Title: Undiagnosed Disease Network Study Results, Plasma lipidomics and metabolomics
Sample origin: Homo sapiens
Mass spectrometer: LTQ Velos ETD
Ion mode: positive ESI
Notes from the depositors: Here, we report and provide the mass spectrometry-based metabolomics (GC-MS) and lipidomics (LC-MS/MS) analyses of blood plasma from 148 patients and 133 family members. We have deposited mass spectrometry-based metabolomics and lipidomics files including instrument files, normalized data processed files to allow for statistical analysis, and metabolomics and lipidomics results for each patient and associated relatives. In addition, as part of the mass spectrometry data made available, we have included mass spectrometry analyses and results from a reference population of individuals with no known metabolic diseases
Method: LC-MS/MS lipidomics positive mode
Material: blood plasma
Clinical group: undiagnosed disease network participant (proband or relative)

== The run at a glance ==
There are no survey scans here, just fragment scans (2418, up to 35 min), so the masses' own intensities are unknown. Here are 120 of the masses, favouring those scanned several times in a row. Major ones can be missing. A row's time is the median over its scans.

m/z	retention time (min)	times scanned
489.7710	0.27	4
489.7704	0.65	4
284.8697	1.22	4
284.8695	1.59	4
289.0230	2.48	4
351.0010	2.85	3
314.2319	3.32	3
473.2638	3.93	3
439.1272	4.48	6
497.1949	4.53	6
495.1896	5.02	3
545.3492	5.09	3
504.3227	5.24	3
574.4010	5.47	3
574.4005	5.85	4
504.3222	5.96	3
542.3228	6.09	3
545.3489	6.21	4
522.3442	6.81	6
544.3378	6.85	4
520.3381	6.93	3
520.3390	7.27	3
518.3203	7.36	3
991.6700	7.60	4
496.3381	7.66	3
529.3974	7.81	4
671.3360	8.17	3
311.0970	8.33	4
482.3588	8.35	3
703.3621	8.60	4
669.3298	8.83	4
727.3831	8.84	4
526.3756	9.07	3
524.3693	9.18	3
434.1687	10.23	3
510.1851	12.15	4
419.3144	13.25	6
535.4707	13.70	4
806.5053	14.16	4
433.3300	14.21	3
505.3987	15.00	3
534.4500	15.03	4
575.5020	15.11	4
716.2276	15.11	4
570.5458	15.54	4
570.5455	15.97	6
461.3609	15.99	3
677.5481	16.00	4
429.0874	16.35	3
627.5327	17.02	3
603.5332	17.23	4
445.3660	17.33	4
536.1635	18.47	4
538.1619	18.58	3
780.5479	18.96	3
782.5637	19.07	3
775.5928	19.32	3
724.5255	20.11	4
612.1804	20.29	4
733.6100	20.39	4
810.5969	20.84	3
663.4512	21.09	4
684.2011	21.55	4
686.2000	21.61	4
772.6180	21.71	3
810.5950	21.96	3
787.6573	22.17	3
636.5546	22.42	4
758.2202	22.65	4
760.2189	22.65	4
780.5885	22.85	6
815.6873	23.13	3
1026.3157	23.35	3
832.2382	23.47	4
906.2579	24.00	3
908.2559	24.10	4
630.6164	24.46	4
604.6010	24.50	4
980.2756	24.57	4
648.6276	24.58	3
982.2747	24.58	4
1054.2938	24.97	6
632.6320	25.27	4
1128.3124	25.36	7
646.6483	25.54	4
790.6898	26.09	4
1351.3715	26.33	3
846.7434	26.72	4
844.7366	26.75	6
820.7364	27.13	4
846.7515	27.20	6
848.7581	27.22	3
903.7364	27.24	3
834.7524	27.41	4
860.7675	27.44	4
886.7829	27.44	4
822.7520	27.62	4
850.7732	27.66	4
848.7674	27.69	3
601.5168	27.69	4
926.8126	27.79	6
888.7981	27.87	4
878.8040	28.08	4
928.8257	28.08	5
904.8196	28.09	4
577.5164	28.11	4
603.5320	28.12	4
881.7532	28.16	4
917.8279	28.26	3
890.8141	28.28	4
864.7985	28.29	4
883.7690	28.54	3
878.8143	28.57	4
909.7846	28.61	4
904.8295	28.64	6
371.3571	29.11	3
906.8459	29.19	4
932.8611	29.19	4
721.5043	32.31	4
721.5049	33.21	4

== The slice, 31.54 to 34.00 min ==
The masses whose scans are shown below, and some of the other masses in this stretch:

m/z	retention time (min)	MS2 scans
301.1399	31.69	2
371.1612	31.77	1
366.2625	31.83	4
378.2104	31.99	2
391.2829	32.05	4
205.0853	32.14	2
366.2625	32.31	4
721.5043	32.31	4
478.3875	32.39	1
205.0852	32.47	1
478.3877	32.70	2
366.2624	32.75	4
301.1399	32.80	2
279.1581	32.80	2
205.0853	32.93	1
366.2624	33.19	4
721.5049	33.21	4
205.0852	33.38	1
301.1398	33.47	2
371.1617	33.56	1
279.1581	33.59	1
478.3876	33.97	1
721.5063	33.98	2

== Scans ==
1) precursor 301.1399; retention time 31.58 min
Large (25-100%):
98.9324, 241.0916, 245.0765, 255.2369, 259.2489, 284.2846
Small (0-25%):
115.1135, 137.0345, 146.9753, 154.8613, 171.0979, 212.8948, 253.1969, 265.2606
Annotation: Best ion formula, uncertain: C16H22NaO4+. A better scan would help confirm this.

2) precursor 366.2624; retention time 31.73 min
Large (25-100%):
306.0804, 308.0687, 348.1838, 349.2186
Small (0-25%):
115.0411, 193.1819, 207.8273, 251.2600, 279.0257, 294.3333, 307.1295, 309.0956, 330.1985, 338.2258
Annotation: Best ion formula, uncertain: C21H36NO4+. A better scan would help confirm this. Much of the strong signal is not assigned to this ion.

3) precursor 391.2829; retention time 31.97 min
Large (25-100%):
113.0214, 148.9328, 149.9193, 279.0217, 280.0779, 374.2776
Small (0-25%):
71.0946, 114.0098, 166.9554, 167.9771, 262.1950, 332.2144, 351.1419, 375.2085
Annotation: The ion is C24H39O4+. A better scan would help confirm this. Much of the strong signal is not assigned to this ion.

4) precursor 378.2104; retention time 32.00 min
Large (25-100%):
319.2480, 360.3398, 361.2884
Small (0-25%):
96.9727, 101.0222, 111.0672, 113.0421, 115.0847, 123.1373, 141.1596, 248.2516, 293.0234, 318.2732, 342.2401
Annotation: Best ion formula, uncertain: C17H32NO8+. A better scan would help confirm this. Much of the strong signal is not assigned to this ion.

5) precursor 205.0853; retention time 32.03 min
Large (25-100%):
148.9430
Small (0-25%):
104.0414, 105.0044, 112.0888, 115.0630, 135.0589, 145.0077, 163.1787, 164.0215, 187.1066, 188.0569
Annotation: The ion is C12H13O3+. A better scan would help confirm this. Much of the strong signal is not assigned to this ion.

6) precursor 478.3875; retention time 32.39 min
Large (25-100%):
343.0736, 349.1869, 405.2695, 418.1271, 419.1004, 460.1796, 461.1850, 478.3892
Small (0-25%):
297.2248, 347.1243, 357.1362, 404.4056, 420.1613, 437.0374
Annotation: Best ion formula, uncertain: C29H52NO4+. A better scan would help confirm this. Much of the strong signal is not assigned to this ion.

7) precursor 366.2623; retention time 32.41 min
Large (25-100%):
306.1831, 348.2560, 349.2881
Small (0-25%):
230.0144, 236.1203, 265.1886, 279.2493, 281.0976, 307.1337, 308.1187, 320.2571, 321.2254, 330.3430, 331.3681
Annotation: Best ion formula, uncertain: C21H36NO4+.

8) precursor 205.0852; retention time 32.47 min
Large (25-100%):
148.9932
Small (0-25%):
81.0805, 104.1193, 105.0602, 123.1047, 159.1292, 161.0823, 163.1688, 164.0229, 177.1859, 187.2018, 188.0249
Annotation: The ion is C12H13O3+. A better scan would help confirm this. Much of the strong signal is not assigned to this ion.

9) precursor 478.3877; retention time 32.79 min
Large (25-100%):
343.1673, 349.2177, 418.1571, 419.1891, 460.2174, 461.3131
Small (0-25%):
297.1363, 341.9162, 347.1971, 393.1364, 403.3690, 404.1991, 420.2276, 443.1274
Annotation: Best ion formula, uncertain: C29H52NO4+. Much of the strong signal is not assigned to this ion.

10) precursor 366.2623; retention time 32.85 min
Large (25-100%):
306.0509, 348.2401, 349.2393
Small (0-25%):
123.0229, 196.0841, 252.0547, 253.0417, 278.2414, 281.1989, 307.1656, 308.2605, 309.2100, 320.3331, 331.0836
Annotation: Best ion formula, uncertain: C21H36NO4+. A better scan would help confirm this. Much of the strong signal is not assigned to this ion.

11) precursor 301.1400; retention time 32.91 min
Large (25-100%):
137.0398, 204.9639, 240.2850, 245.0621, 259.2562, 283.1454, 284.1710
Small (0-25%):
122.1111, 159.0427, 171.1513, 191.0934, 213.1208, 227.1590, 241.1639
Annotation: Best ion formula, uncertain: C16H22NaO4+. A better scan would help confirm this.

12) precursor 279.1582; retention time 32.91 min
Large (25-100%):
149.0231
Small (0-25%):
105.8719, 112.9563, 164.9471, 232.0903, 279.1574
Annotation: Ion C16H23O4+, likely [M+H]+ of C16H22O4; structure open. Estimated probability 0.80. Class: Benzene and substituted derivatives.
Ranked candidates for C16H22O4 [M+H]+: Dibutyl phthalate, CCCCOC(=O)c1ccccc1C(=O)OCCCC (27%) | Diisobutyl phthalate, CC(C)COC(=O)c1ccccc1C(=O)OCC(C)C (8%) | Octyl hydrogen phthalate, CCCCCCCCOC(=O)c1ccccc1C(=O)O (8%) | not listed (57%)
Peak assignments: 279.1574 C16H23O4+ precursor | 149.0231 C8H5O3+

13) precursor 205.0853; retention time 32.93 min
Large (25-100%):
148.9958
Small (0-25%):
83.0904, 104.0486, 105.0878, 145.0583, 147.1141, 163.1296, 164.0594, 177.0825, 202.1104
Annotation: The ion is C12H13O3+. A better scan would help confirm this. Much of the strong signal is not assigned to this ion.

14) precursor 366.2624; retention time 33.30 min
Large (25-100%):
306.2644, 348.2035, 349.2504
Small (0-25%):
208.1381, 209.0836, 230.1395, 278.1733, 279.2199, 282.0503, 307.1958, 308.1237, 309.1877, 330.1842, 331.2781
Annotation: Best ion formula, uncertain: C21H36NO4+. Much of the strong signal is not assigned to this ion.

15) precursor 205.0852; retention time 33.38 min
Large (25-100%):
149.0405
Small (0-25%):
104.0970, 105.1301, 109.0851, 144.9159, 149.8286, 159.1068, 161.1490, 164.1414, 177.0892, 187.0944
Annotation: Reads as siloxane background ion. A better scan would help confirm this. Estimated probability 0.93.

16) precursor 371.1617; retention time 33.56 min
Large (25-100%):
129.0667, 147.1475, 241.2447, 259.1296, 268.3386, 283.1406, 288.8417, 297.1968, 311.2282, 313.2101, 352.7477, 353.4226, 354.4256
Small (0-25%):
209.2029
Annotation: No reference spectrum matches. No confident formula.

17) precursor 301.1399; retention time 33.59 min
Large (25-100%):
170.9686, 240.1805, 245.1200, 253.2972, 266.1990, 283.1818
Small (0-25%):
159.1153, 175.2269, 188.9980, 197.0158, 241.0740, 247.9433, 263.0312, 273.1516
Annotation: Best ion formula, uncertain: C16H22NaO4+. A better scan would help confirm this.

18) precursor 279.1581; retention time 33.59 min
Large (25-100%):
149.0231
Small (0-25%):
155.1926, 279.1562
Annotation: Ion C16H23O4+, likely [M+H]+ of C16H22O4; structure open. Estimated probability 0.88. Class: Benzene and substituted derivatives.
Ranked candidates for C16H22O4 [M+H]+: Dibutyl phthalate, CCCCOC(=O)c1ccccc1C(=O)OCCCC (27%) | Diisobutyl phthalate, CC(C)COC(=O)c1ccccc1C(=O)OCC(C)C (7%) | Octyl hydrogen phthalate, CCCCCCCCOC(=O)c1ccccc1C(=O)O (6%) | not listed (60%)
Peak assignments: 279.1562 C16H23O4+ precursor | 149.0231 C8H5O3+

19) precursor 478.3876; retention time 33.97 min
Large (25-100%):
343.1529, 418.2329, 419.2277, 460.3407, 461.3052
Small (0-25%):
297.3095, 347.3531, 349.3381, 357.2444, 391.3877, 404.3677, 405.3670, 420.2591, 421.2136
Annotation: Best ion formula, uncertain: C29H52NO4+. Much of the strong signal is not assigned to this ion.

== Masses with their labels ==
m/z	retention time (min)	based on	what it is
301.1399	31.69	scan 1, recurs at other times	tentatively C16H22NaO4+ (perhaps background, or a peak's tail)
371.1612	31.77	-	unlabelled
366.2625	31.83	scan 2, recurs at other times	tentatively C21H36NO4+ (the spectrum may be mixed) (perhaps background, or a peak's tail)
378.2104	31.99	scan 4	tentatively C17H32NO8+ (the spectrum may be mixed)
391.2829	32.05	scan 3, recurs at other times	probably C24H39O4+ (the spectrum may be mixed) (perhaps background, or a peak's tail)
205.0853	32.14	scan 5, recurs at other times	probably C12H13O3+ (the spectrum may be mixed) (perhaps background, or a peak's tail)
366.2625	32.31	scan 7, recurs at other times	tentatively C21H36NO4+ (perhaps background, or a peak's tail)
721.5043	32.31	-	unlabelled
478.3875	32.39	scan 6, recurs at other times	tentatively C29H52NO4+ (the spectrum may be mixed) (perhaps background, or a peak's tail)
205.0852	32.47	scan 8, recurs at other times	probably C12H13O3+ (the spectrum may be mixed) (perhaps background, or a peak's tail)
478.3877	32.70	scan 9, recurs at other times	tentatively C29H52NO4+ (the spectrum may be mixed) (perhaps background, or a peak's tail)
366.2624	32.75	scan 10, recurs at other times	tentatively C21H36NO4+ (the spectrum may be mixed) (perhaps background, or a peak's tail)
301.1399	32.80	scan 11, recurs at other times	tentatively C16H22NaO4+ (perhaps background, or a peak's tail)
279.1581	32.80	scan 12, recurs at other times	probably C16H22O4 [M+H]+ (perhaps background, or a peak's tail)
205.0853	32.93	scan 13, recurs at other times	probably C12H13O3+ (the spectrum may be mixed) (perhaps background, or a peak's tail)
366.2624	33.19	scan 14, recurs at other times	tentatively C21H36NO4+ (the spectrum may be mixed) (perhaps background, or a peak's tail)
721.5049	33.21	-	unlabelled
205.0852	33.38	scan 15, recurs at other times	probably a siloxane background ion (perhaps background, or a peak's tail)
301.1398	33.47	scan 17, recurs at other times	tentatively C16H22NaO4+ (perhaps background, or a peak's tail)
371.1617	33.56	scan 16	unlabelled
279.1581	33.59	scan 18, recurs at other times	probably C16H22O4 [M+H]+ (perhaps background, or a peak's tail)
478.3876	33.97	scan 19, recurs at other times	tentatively C29H52NO4+ (the spectrum may be mixed) (perhaps background, or a peak's tail)
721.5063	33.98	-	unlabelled